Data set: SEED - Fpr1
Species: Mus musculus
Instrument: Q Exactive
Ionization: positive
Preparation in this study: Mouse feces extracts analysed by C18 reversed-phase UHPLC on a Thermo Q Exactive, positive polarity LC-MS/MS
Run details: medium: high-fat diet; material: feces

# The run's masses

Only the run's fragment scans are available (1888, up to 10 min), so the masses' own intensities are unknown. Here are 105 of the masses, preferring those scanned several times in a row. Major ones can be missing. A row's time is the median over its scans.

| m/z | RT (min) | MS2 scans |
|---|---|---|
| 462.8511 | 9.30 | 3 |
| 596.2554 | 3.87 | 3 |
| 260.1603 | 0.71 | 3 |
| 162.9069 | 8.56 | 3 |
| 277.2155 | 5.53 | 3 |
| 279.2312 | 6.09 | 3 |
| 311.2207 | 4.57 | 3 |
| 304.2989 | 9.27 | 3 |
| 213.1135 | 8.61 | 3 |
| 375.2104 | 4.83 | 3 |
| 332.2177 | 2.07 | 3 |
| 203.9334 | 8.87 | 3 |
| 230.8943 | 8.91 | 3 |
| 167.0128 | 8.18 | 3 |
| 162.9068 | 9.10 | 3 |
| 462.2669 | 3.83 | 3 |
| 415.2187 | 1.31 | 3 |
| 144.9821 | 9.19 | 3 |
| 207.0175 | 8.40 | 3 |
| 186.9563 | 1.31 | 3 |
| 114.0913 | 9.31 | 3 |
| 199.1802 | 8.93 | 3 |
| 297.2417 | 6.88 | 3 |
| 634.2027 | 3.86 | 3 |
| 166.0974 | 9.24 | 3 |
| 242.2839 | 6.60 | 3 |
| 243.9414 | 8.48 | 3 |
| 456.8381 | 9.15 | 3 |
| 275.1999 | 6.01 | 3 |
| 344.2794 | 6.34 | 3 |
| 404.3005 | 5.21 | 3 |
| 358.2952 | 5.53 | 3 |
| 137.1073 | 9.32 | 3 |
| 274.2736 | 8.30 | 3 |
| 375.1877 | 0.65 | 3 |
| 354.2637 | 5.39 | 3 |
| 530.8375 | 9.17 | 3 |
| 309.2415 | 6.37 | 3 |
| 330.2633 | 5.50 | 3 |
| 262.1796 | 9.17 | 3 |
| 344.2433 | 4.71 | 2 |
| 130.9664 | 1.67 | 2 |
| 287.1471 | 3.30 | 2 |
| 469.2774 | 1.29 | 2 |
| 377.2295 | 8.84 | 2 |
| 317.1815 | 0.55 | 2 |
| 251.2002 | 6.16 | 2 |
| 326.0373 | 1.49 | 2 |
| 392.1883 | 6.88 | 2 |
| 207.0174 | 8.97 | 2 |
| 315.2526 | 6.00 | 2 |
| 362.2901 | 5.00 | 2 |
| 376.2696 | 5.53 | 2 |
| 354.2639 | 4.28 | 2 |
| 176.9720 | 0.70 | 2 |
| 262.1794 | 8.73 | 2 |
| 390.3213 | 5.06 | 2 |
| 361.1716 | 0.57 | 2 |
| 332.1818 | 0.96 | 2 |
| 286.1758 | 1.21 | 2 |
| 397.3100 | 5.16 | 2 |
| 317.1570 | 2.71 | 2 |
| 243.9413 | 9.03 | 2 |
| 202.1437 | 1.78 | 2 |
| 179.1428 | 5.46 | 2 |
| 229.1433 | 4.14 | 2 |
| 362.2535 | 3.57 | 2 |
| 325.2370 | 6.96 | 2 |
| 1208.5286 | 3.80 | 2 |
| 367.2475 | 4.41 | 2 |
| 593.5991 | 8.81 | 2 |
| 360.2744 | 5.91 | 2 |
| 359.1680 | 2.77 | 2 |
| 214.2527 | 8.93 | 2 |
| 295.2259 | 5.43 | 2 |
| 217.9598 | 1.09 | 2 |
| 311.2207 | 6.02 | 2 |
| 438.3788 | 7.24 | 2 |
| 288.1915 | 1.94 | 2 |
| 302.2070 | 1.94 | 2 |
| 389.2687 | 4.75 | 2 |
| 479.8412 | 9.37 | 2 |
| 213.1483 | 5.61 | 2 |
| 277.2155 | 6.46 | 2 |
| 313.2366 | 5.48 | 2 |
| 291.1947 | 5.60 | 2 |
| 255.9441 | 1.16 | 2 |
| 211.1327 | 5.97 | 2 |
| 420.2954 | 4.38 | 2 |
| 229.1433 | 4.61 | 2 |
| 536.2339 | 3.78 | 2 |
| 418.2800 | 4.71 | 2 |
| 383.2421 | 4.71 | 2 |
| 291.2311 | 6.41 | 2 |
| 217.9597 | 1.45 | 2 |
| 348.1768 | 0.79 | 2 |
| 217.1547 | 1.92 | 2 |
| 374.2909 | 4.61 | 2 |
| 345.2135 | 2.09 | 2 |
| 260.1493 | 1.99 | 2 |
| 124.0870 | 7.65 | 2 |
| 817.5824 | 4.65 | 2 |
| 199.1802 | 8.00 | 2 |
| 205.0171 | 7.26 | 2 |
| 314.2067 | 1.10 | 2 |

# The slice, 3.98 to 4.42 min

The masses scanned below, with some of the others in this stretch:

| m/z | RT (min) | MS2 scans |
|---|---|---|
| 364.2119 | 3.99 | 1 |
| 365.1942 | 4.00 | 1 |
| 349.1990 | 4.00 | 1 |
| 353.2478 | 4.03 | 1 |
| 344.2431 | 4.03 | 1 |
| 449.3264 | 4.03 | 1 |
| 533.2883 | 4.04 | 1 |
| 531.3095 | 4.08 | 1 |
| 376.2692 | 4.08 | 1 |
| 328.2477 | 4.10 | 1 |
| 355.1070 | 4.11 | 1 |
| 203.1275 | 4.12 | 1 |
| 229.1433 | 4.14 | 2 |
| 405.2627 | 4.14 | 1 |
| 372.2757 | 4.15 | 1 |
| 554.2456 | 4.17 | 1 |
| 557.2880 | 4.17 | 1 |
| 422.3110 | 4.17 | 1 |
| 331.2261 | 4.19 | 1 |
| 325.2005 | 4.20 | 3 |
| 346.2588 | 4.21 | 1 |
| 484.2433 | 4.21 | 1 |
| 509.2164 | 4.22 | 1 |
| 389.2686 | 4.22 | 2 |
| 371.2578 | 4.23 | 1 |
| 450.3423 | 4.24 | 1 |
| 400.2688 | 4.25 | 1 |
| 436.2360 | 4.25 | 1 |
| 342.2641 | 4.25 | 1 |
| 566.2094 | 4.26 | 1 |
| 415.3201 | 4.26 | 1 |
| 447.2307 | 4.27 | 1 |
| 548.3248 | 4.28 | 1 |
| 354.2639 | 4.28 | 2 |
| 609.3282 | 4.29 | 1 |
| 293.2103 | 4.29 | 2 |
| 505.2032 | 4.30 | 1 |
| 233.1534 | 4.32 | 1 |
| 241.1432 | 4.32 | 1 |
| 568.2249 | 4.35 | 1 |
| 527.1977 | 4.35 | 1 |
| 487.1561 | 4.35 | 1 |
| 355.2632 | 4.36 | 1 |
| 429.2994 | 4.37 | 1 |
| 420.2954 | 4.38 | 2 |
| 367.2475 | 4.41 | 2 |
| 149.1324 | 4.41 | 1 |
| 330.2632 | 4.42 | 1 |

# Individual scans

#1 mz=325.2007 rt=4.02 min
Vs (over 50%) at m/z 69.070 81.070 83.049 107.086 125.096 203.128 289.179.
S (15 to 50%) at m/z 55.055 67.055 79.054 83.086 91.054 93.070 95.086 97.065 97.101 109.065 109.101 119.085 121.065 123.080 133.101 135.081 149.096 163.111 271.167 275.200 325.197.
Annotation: Ion formula C18H29O5+; adduct and structure open. (p = 1.00).
Peak formulas, by exact mass:
  289.179 C18H25O3+ (loss of 2 H2O)
  203.128 C10H19O4+ (loss of C8H10O)
  163.111 C11H15O+ (loss of C7H14O4)
  149.096 C10H13O+ (loss of C8H16O4)
  135.081 C9H11O+ (loss of C9H18O4)
  133.101 C10H13+ (loss of C8H16O5)
  125.096 C8H13O+
  123.080 C8H11O+
  121.065 C8H9O+
  119.085 C9H11+
  109.101 C8H13+
  109.065 C7H9O+
  107.086 C8H11+
  97.101 C7H13+
  97.065 C6H9O+
  95.086 C7H11+
  93.070 C7H9+
  91.054 C7H7+
  83.086 C6H11+
  83.049 C5H7O+
  81.070 C6H9+
  79.054 C6H7+
  69.070 C5H9+
  67.055 C5H7+
  55.055 C4H7+

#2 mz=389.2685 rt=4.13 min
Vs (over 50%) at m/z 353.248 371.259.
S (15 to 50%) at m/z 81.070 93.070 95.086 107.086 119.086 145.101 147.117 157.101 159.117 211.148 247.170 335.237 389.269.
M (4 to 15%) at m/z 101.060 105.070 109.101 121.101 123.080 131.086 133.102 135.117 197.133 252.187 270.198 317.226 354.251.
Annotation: Ion formula C24H37O4+; adduct and structure open. (p = 1.00). Class: Steroids and steroid derivatives.
Peak formulas, by exact mass:
  389.269 C24H37O4+ (precursor)
  371.259 C24H35O3+ (loss of H2O)
  353.248 C24H33O2+ (loss of 2 H2O)
  335.237 C24H31O+ (loss of 3 H2O)
  317.226 C24H29+
  270.198 C19H26O+•
  252.187 C19H24+•
  247.170 C16H23O2+ (loss of C8H14O2)
  211.148 C16H19+ (loss of C8H18O4)
  197.133 C15H17+ (loss of C9H20O4)
  159.117 C12H15+
  157.101 C12H13+
  147.117 C11H15+
  145.101 C11H13+
  135.117 C10H15+
  133.102 C10H13+
  131.086 C10H11+
  123.080 C8H11O+
  121.101 C9H13+
  119.086 C9H11+
  109.101 C8H13+
  107.086 C8H11+
  105.070 C8H9+
  101.060 C5H9O2+
  95.086 C7H11+
  93.070 C7H9+
  81.070 C6H9+

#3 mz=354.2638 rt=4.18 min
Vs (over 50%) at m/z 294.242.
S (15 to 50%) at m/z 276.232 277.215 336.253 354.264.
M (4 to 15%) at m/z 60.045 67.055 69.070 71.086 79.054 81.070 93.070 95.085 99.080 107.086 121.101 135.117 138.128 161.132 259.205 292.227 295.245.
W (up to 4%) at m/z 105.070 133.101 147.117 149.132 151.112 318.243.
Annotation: Ion formula C20H36NO4+; adduct and structure open. (p = 1.00).
Peak formulas, by exact mass:
  354.264 C20H36NO4+ (precursor)
  336.253 C20H34NO3+ (loss of H2O)
  294.242 C18H32NO2+ (loss of C2H4O2)
  292.227 C18H30NO2+ (loss of C2H6O2)
  276.232 C18H30NO+ (loss of C2H6O3)
  259.205 C18H27O+
  161.132 C12H17+ (loss of C8H19NO4)
  138.128 C9H16N+
  135.117 C10H15+
  121.101 C9H13+
  107.086 C8H11+
  99.080 C6H11O+
  95.085 C7H11+
  93.070 C7H9+
  81.070 C6H9+
  79.054 C6H7+
  71.086 C5H11+
  69.070 C5H9+
  67.055 C5H7+
  60.045 C2H6NO+

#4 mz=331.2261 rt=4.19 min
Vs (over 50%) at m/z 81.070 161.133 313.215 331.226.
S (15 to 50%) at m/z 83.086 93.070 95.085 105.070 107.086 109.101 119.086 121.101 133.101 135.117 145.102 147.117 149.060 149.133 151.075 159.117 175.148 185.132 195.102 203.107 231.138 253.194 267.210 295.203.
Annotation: Ion formula C21H31O3+; adduct and structure open. (p = 0.99). Class: Steroids and steroid derivatives.
Peak formulas, by exact mass:
  331.226 C21H31O3+ (precursor)
  313.215 C21H29O2+ (loss of H2O)
  267.210 C20H27+ (loss of CH2O2 + H2O)
  253.194 C19H25+ (loss of C2H6O3)
  231.138 C15H19O2+ (loss of C6H12O)
  203.107 C13H15O2+ (loss of C8H16O)
  195.102 C11H15O3+ (loss of C10H16)
  185.132 C14H17+ (loss of C7H14O3)
  175.148 C13H19+ (loss of C8H12O3)
  161.133 C12H17+ (loss of C9H14O3)
  159.117 C12H15+ (loss of C9H16O3)
  151.075 C9H11O2+ (loss of C12H20O)
  149.133 C11H17+ (loss of C10H14O3)
  149.060 C9H9O2+ (loss of C12H22O)
  147.117 C11H15+ (loss of C10H16O3)
  145.102 C11H13+ (loss of C10H18O3)
  135.117 C10H15+ (loss of C11H16O3)
  133.101 C10H13+ (loss of C11H18O3)
  121.101 C9H13+
  119.086 C9H11+
  109.101 C8H13+
  107.086 C8H11+
  105.070 C8H9+
  95.085 C7H11+
  93.070 C7H9+
  83.086 C6H11+
  81.070 C6H9+

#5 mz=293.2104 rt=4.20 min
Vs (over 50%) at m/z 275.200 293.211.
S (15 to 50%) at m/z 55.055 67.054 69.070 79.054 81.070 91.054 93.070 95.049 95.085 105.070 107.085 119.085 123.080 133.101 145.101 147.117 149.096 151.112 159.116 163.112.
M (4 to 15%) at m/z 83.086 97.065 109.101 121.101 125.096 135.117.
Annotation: Ion formula C18H29O3+; adduct and structure open. (p = 1.00). Class: Fatty Acyls.
Peak formulas, by exact mass:
  293.211 C18H29O3+ (precursor)
  275.200 C18H27O2+ (loss of H2O)
  163.112 C11H15O+ (loss of C7H14O2)
  159.116 C12H15+ (loss of C6H14O3)
  151.112 C10H15O+ (loss of C8H14O2)
  149.096 C10H13O+ (loss of C8H16O2)
  147.117 C11H15+ (loss of C7H14O3)
  145.101 C11H13+ (loss of C7H16O3)
  135.117 C10H15+ (loss of C8H14O3)
  133.101 C10H13+ (loss of C8H16O3)
  125.096 C8H13O+ (loss of C10H16O2)
  123.080 C8H11O+ (loss of C10H18O2)
  121.101 C9H13+ (loss of C9H16O3)
  119.085 C9H11+ (loss of C9H18O3)
  109.101 C8H13+ (loss of C10H16O3)
  107.085 C8H11+ (loss of C10H18O3)
  105.070 C8H9+ (loss of C10H20O3)
  97.065 C6H9O+ (loss of C12H20O2)
  95.085 C7H11+ (loss of C11H18O3)
  95.049 C6H7O+ (loss of C12H22O2)
  93.070 C7H9+
  91.054 C7H7+
  83.086 C6H11+
  81.070 C6H9+
  79.054 C6H7+
  69.070 C5H9+
  67.054 C5H7+
  55.055 C4H7+

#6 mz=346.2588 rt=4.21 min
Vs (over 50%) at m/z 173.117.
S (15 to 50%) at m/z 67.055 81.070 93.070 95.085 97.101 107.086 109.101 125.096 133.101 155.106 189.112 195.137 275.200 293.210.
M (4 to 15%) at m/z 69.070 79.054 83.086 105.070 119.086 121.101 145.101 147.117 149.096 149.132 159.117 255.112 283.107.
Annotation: Ion C18H36NO5+, likely [M+NH4]+ of C18H32O5; structure open. (p = 0.98). Class: Fatty Acyls.
Peak formulas, by exact mass:
  293.210 C18H29O3+ (loss of 2 H2O + NH3)
  275.200 C18H27O2+
  189.112 C9H17O4+ (loss of C9H19NO)
  173.117 C9H17O3+ (loss of C9H19NO2)
  159.117 C12H15+
  155.106 C9H15O2+ (loss of C9H21NO3)
  149.132 C11H17+
  149.096 C10H13O+
  147.117 C11H15+
  145.101 C11H13+
  133.101 C10H13+
  125.096 C8H13O+
  121.101 C9H13+
  119.086 C9H11+
  109.101 C8H13+
  107.086 C8H11+
  105.070 C8H9+
  97.101 C7H13+
  95.085 C7H11+
  93.070 C7H9+
  83.086 C6H11+
  81.070 C6H9+
  79.054 C6H7+
  69.070 C5H9+
  67.055 C5H7+

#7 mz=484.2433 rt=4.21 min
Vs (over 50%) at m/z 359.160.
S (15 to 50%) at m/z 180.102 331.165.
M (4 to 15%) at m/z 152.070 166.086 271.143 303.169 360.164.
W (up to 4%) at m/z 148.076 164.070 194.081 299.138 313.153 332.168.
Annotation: Ion C26H34N3O6+, likely [M+H]+ of C26H33N3O6; structure open. (p = 0.94). Class: Tetrapyrroles and derivatives.
Peak formulas, by exact mass:
  359.160 C19H23N2O5+ (loss of C7H11NO)
  331.165 C18H23N2O4+ (loss of C8H11NO2)
  303.169 C17H23N2O3+ (loss of C9H11NO3)
  271.143 C16H19N2O2+
  180.102 C10H14NO2+
  166.086 C9H12NO2+
  152.070 C8H10NO2+

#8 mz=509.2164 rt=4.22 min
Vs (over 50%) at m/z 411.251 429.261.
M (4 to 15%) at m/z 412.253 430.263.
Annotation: Ion C24H38NaO8S+, likely [M+Na]+ of C24H38O8S; structure open. (p = 0.99). Class: Steroids and steroid derivatives.
Structure candidates for C24H38O8S [M+Na]+, most likely first:
  CC(CCC(=O)O)C1CCC2C3C(O)CC4CC(OS(=O)(=O)O)CCC4(C)C3CC(=O)C12C (in silico): 13%
  CC(CCC(=O)O)C1CCC2C3C(OS(=O)(=O)O)CC4CC(=O)CCC4(C)C3CC(O)C12C: 13%
  CC(CCC(=O)O)C1CCC2C3C(=O)CC4CC(O)CCC4(C)C3CC(OS(=O)(=O)O)C12C (in silico): 3%
  not listed: 71%
Peak formulas, by exact mass:
  429.261 C24H38NaO5+ (loss of SO3)
  411.251 C24H36NaO4+ (loss of H2O4S)

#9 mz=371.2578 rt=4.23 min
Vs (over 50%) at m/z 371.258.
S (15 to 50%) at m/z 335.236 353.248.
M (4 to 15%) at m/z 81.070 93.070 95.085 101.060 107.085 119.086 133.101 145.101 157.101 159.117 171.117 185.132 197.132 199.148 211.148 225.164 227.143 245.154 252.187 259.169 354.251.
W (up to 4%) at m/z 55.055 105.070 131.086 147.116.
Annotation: Ion formula C24H35O3+; adduct and structure open. (p = 1.00). Class: Steroids and steroid derivatives.
Peak formulas, by exact mass:
  371.258 C24H35O3+ (precursor)
  353.248 C24H33O2+ (loss of H2O)
  335.236 C24H31O+ (loss of 2 H2O)
  259.169 C17H23O2+ (loss of C7H12O)
  245.154 C16H21O2+ (loss of C8H14O)
  227.143 C16H19O+ (loss of C8H16O2)
  225.164 C17H21+ (loss of C7H14O3)
  211.148 C16H19+ (loss of C8H16O3)
  199.148 C15H19+ (loss of C9H16O3)
  197.132 C15H17+ (loss of C9H18O3)
  185.132 C14H17+ (loss of C10H18O3)
  171.117 C13H15+
  159.117 C12H15+
  157.101 C12H13+
  147.116 C11H15+
  145.101 C11H13+
  133.101 C10H13+
  131.086 C10H11+
  119.086 C9H11+
  107.085 C8H11+
  105.070 C8H9+
  101.060 C5H9O2+
  95.085 C7H11+
  93.070 C7H9+
  81.070 C6H9+
  55.055 C4H7+

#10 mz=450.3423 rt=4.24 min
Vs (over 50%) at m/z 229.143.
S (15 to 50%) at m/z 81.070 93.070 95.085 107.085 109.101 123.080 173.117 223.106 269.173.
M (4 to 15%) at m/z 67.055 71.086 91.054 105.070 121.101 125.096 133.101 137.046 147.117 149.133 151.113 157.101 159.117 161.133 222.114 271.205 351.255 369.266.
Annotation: By mass alone: 161.133 C12H17+, 159.117 C12H15+, 157.101 C12H13+, 151.113 C10H15O+, 149.133 C11H17+, 147.117 C11H15+, 133.101 C10H13+, 123.080 C8H11O+, 121.101 C9H13+, 109.101 C8H13+, 107.085 C8H11+, 105.070 C8H9+, 95.085 C7H11+, 93.070 C7H9+, 91.054 C7H7+, 81.070 C6H9+, 71.086 C5H11+, 67.055 C5H7+. No formula scored well. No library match.

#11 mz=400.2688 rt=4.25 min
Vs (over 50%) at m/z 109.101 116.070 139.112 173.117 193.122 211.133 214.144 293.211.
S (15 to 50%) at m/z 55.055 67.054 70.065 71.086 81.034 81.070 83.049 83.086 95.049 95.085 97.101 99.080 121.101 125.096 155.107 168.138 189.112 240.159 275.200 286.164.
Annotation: Ion formula C21H38NO6+; adduct and structure open. (p = 0.95).
Peak formulas, by exact mass:
  293.211 C18H29O3+ (loss of C3H9NO3)
  286.164 C14H24NO5+ (loss of C7H14O)
  275.200 C18H27O2+
  240.159 C13H22NO3+ (loss of C8H16O3)
  214.144 C11H20NO3+ (loss of C10H18O3)
  211.133 C12H19O3+ (loss of C9H19NO3)
  193.122 C12H17O2+
  189.112 C9H17O4+
  173.117 C9H17O3+
  168.138 C10H18NO+
  155.107 C9H15O2+
  139.112 C9H15O+
  125.096 C8H13O+
  121.101 C9H13+
  116.070 C5H10NO2+
  109.101 C8H13+
  99.080 C6H11O+
  97.101 C7H13+
  95.085 C7H11+
  95.049 C6H7O+
  83.086 C6H11+
  83.049 C5H7O+
  81.070 C6H9+
  81.034 C5H5O+
  71.086 C5H11+
  70.065 C4H8N+
  67.054 C5H7+
  55.055 C4H7+

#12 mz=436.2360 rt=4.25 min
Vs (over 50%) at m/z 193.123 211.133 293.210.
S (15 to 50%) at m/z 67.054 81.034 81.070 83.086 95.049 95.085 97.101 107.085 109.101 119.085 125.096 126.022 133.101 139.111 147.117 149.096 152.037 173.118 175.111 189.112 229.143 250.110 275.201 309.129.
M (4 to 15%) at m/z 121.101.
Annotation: By mass alone: 173.118 C9H17O3+, 147.117 C11H15+, 133.101 C10H13+, 125.096 C8H13O+, 121.101 C9H13+, 119.085 C9H11+, 109.101 C8H13+, 107.085 C8H11+, 97.101 C7H13+, 95.085 C7H11+, 83.086 C6H11+, 81.070 C6H9+, 81.034 C5H5O+, 67.054 C5H7+. Candidate ion formulas, none certain: C20H38NO7S+, score 0.33. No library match.

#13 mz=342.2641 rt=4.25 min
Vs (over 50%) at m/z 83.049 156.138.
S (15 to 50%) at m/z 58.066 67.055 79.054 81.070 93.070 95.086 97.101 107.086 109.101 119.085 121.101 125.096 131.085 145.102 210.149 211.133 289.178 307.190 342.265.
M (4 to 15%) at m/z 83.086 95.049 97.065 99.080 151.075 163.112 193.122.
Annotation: Ion formula probably C19H36NO4+. (p = 0.82).
Peak formulas, by exact mass:
  342.265 C19H36NO4+ (precursor)
  211.133 C12H19O3+ (loss of C7H17NO)
  210.149 C12H20NO2+ (loss of C7H16O2)
  163.112 C11H15O+
  156.138 C9H18NO+ (loss of C10H18O3)
  151.075 C9H11O2+
  145.102 C11H13+
  131.085 C10H11+
  125.096 C8H13O+
  121.101 C9H13+
  119.085 C9H11+
  109.101 C8H13+
  107.086 C8H11+
  99.080 C6H11O+
  97.101 C7H13+
  97.065 C6H9O+
  95.086 C7H11+
  95.049 C6H7O+
  93.070 C7H9+
  83.086 C6H11+
  83.049 C5H7O+
  81.070 C6H9+
  79.054 C6H7+
  67.055 C5H7+
  58.066 C3H8N+

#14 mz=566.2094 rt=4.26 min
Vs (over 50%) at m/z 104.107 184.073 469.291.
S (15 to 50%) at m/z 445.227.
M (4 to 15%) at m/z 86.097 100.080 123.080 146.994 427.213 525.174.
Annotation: By mass alone: 104.107 C5H14NO+, 86.097 C5H12N+. No formula scored well. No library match.

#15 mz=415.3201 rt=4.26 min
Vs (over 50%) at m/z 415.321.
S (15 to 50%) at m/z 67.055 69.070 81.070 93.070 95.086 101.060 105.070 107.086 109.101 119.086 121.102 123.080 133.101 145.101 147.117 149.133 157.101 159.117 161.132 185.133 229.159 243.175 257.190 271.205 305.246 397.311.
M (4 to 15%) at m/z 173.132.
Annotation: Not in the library, but it fragments like 7-Oxocholesterol (CC(C)CCCC(C)C1CCC2C3C(=O)C=C4CC(O)CCC4(C)C3CCC12C) offset by +13.9793 = +O -H2. Likely C27H42O3, observed as [M+H]+. Treat the relationship as a lead only.
Peak formulas, by exact mass:
  415.321 C27H43O3+ (precursor)
  397.311 C27H41O2+ (loss of H2O)
  271.205 C19H27O+ (loss of C8H16O2)
  229.159 C16H21O+ (loss of C11H22O2)
  185.133 C14H17+
  173.132 C13H17+
  159.117 C12H15+
  157.101 C12H13+
  149.133 C11H17+
  147.117 C11H15+
  145.101 C11H13+
  133.101 C10H13+
  123.080 C8H11O+
  121.102 C9H13+
  119.086 C9H11+
  109.101 C8H13+
  107.086 C8H11+
  105.070 C8H9+
  95.086 C7H11+
  93.070 C7H9+
  81.070 C6H9+
  69.070 C5H9+
  67.055 C5H7+

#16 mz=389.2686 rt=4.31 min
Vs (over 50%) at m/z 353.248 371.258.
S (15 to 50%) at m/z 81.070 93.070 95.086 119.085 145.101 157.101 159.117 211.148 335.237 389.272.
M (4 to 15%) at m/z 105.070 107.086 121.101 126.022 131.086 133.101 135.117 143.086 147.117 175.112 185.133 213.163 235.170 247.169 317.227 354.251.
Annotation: Ion formula C24H37O4+; adduct and structure open. (p = 1.00). Class: Steroids and steroid derivatives.
Peak formulas, by exact mass:
  389.272 C24H37O4+ (precursor)
  371.258 C24H35O3+ (loss of H2O)
  353.248 C24H33O2+ (loss of 2 H2O)
  335.237 C24H31O+ (loss of 3 H2O)
  317.227 C24H29+
  247.169 C16H23O2+ (loss of C8H14O2)
  235.170 C15H23O2+ (loss of C9H14O2)
  213.163 C16H21+ (loss of C8H16O4)
  211.148 C16H19+ (loss of C8H18O4)
  185.133 C14H17+
  175.112 C12H15O+
  159.117 C12H15+
  157.101 C12H13+
  147.117 C11H15+
  145.101 C11H13+
  143.086 C11H11+
  135.117 C10H15+
  133.101 C10H13+
  131.086 C10H11+
  121.101 C9H13+
  119.085 C9H11+
  107.086 C8H11+
  105.070 C8H9+
  95.086 C7H11+
  93.070 C7H9+
  81.070 C6H9+

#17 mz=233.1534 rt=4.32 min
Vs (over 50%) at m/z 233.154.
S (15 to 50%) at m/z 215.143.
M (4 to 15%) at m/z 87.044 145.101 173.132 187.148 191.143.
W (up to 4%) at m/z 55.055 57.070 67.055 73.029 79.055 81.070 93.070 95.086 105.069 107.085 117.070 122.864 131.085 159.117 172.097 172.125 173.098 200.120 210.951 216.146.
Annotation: Ion formula C15H21O2+; adduct and structure open. (p = 0.99).
Peak formulas, by exact mass:
  233.154 C15H21O2+ (precursor)
  215.143 C15H19O+ (loss of H2O)
  191.143 C13H19O+ (loss of C2H2O)
  187.148 C14H19+ (loss of CH2O2)
  173.132 C13H17+ (loss of C2H4O2)
  159.117 C12H15+ (loss of C3H6O2)
  145.101 C11H13+ (loss of C4H8O2)
  131.085 C10H11+ (loss of C5H10O2)
  95.086 C7H11+ (loss of C8H10O2)
  93.070 C7H9+ (loss of C8H12O2)
  87.044 C4H7O2+ (loss of C11H14)
  81.070 C6H9+ (loss of C9H12O2)
  79.055 C6H7+ (loss of C9H14O2)
  67.055 C5H7+ (loss of C10H14O2)

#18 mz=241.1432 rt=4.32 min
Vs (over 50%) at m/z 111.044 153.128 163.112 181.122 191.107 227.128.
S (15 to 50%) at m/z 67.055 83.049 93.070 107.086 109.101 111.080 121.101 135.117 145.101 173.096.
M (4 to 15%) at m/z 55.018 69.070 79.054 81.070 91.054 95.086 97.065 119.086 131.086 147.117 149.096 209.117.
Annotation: Ion C13H21O4+, likely [M+H]+ of C13H20O4; structure open. (p = 0.72).
Structure candidates for C13H20O4 [M+H]+, most likely first:
  methyl 7-(3-hydroxy-5-oxocyclopenten-1-yl)heptanoate, COC(=O)CCCCCCC1=CC(O)CC1=O: 9%
  methyl 7-(2,5-dioxocyclopentyl)heptanoate, COC(=O)CCCCCCC1C(=O)CCC1=O: 9%
  methyl 7-(2-methyl-5-oxo-2H-furan-4-yl)heptanoate, COC(=O)CCCCCCC1=CC(C)OC1=O: 4%
  methyl 7-(4-hydroxy-5-oxocyclopenten-1-yl)heptanoate, COC(=O)CCCCCCC1=CCC(O)C1=O: 4%
  not listed: 74%
Peak formulas, by exact mass:
  227.128 C12H19O4+ (loss of CH2)
  209.117 C12H17O3+ (loss of CH4O)
  191.107 C12H15O2+
  181.122 C11H17O2+ (loss of C2H4O2)
  173.096 C12H13O+
  163.112 C11H15O+ (loss of C2H6O3)
  153.128 C10H17O+ (loss of C3H4O3)
  149.096 C10H13O+ (loss of C3H8O3)
  147.117 C11H15+ (loss of C2H6O4)
  145.101 C11H13+
  135.117 C10H15+ (loss of C3H6O4)
  131.086 C10H11+
  121.101 C9H13+ (loss of C4H8O4)
  119.086 C9H11+ (loss of C4H10O4)
  111.080 C7H11O+ (loss of C6H10O3)
  111.044 C6H7O2+ (loss of C7H14O2)
  109.101 C8H13+ (loss of C5H8O4)
  107.086 C8H11+ (loss of C5H10O4)
  97.065 C6H9O+ (loss of C7H12O3)
  95.086 C7H11+ (loss of C6H10O4)
  93.070 C7H9+ (loss of C6H12O4)
  91.054 C7H7+ (loss of C6H14O4)
  83.049 C5H7O+ (loss of C8H14O3)
  81.070 C6H9+ (loss of C7H12O4)
  79.054 C6H7+ (loss of C7H14O4)
  69.070 C5H9+ (loss of C8H12O4)
  67.055 C5H7+ (loss of C8H14O4)
  55.018 C3H3O+ (loss of C10H18O3)

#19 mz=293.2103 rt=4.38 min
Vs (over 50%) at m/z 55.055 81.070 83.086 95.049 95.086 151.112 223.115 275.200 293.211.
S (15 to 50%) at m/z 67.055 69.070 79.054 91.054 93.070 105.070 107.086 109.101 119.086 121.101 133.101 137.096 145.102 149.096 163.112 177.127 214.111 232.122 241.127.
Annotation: Ion formula C18H29O3+; adduct and structure open. (p = 1.00).
Peak formulas, by exact mass:
  293.211 C18H29O3+ (precursor)
  275.200 C18H27O2+ (loss of H2O)
  177.127 C12H17O+ (loss of C6H12O2)
  163.112 C11H15O+ (loss of C7H14O2)
  151.112 C10H15O+ (loss of C8H14O2)
  149.096 C10H13O+ (loss of C8H16O2)
  145.102 C11H13+ (loss of C7H16O3)
  137.096 C9H13O+ (loss of C9H16O2)
  133.101 C10H13+ (loss of C8H16O3)
  121.101 C9H13+ (loss of C9H16O3)
  119.086 C9H11+ (loss of C9H18O3)
  109.101 C8H13+ (loss of C10H16O3)
  107.086 C8H11+ (loss of C10H18O3)
  105.070 C8H9+ (loss of C10H20O3)
  95.086 C7H11+ (loss of C11H18O3)
  95.049 C6H7O+ (loss of C12H22O2)
  93.070 C7H9+
  91.054 C7H7+
  83.086 C6H11+
  81.070 C6H9+
  79.054 C6H7+
  69.070 C5H9+
  67.055 C5H7+
  55.055 C4H7+

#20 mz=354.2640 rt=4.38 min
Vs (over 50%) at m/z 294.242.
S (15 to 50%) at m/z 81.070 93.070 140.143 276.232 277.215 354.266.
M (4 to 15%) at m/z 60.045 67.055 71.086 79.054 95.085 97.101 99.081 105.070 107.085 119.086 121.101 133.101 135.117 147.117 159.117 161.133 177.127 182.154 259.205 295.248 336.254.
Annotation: Ion formula C20H36NO4+; adduct and structure open. (p = 1.00).
Peak formulas, by exact mass:
  354.266 C20H36NO4+ (precursor)
  336.254 C20H34NO3+ (loss of H2O)
  294.242 C18H32NO2+ (loss of C2H4O2)
  277.215 C18H29O2+ (loss of C2H7NO2)
  276.232 C18H30NO+ (loss of C2H6O3)
  259.205 C18H27O+
  182.154 C11H20NO+ (loss of C9H16O3)
  177.127 C12H17O+ (loss of C8H19NO3)
  161.133 C12H17+ (loss of C8H19NO4)
  159.117 C12H15+
  147.117 C11H15+
  140.143 C9H18N+
  135.117 C10H15+
  133.101 C10H13+
  121.101 C9H13+
  119.086 C9H11+
  107.085 C8H11+
  105.070 C8H9+
  99.081 C6H11O+
  97.101 C7H13+
  95.085 C7H11+
  93.070 C7H9+
  81.070 C6H9+
  79.054 C6H7+
  71.086 C5H11+
  67.055 C5H7+
  60.045 C2H6NO+

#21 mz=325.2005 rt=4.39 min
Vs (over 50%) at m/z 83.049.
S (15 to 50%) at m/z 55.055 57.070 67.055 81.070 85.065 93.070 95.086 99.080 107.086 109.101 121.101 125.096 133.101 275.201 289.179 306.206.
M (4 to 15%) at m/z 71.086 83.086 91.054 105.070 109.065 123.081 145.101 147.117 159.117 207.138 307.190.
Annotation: Ion formula C18H29O5+; adduct and structure open. (p = 1.00).
Peak formulas, by exact mass:
  307.190 C18H27O4+ (loss of H2O)
  289.179 C18H25O3+ (loss of 2 H2O)
  207.138 C13H19O2+ (loss of C5H10O3)
  159.117 C12H15+ (loss of C6H14O5)
  147.117 C11H15+ (loss of C7H14O5)
  145.101 C11H13+ (loss of C7H16O5)
  133.101 C10H13+ (loss of C8H16O5)
  125.096 C8H13O+
  123.081 C8H11O+
  121.101 C9H13+
  109.101 C8H13+
  109.065 C7H9O+
  107.086 C8H11+
  105.070 C8H9+
  99.080 C6H11O+
  95.086 C7H11+
  93.070 C7H9+
  91.054 C7H7+
  85.065 C5H9O+
  83.086 C6H11+
  83.049 C5H7O+
  81.070 C6H9+
  71.086 C5H11+
  67.055 C5H7+
  57.070 C4H9+
  55.055 C4H7+

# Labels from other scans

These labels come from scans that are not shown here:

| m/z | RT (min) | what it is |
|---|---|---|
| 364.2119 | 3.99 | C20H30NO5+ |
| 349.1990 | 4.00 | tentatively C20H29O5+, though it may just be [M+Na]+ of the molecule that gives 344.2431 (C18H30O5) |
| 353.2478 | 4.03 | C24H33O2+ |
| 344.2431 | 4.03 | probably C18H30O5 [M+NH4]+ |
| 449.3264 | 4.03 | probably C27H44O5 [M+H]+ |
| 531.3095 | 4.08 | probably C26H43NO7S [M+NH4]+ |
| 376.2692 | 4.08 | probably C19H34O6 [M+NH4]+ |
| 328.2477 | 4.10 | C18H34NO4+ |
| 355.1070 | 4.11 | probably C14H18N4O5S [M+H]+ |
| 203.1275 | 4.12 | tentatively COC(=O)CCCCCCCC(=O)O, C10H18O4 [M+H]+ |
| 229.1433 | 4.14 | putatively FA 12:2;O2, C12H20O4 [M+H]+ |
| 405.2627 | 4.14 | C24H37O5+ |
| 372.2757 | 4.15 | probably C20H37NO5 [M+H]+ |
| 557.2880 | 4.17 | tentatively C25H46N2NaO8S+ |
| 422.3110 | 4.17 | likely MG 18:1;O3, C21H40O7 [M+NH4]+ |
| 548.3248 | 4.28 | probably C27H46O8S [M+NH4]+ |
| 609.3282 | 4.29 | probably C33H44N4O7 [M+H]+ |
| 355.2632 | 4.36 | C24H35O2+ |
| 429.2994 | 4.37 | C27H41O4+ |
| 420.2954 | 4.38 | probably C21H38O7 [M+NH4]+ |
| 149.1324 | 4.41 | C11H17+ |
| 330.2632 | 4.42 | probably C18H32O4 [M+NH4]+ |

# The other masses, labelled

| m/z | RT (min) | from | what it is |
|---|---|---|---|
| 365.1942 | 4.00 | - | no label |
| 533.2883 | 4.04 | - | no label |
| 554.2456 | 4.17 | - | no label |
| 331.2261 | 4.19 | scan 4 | C21H31O3+ |
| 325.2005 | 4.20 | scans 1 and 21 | C18H29O5+ |
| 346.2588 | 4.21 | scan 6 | probably C18H32O5 [M+NH4]+ |
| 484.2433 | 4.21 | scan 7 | probably C26H33N3O6 [M+H]+ |
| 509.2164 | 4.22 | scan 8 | probably C24H38O8S [M+Na]+ |
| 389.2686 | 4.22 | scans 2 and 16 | C24H37O4+ |
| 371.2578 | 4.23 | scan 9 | C24H35O3+ |
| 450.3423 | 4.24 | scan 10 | no label |
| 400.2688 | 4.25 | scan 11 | C21H38NO6+ |
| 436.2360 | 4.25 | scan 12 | no label |
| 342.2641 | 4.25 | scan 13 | tentatively C19H36NO4+ |
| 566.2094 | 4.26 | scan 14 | no label |
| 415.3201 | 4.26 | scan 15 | probably C27H42O3 [M+H]+ |
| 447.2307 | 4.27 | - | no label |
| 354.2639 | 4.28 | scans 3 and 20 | C20H36NO4+ |
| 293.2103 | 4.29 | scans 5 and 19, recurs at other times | C18H29O3+ (perhaps background, or a peak's tail) |
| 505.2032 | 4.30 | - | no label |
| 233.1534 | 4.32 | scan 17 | C15H21O2+ |
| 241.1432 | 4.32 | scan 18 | probably C13H20O4 [M+H]+ |
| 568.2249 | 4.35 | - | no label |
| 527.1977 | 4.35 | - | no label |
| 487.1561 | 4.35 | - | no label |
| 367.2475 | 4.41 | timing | probably [M+H-2H2O]+ of the molecule that gives 420.2954 (C21H38O7) |

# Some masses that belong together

- At 4.38 min, 2 masses probably come from one molecule, C21H38O7: 420.2954 [M+NH4]+ and 367.2475 [M+H-2H2O]+.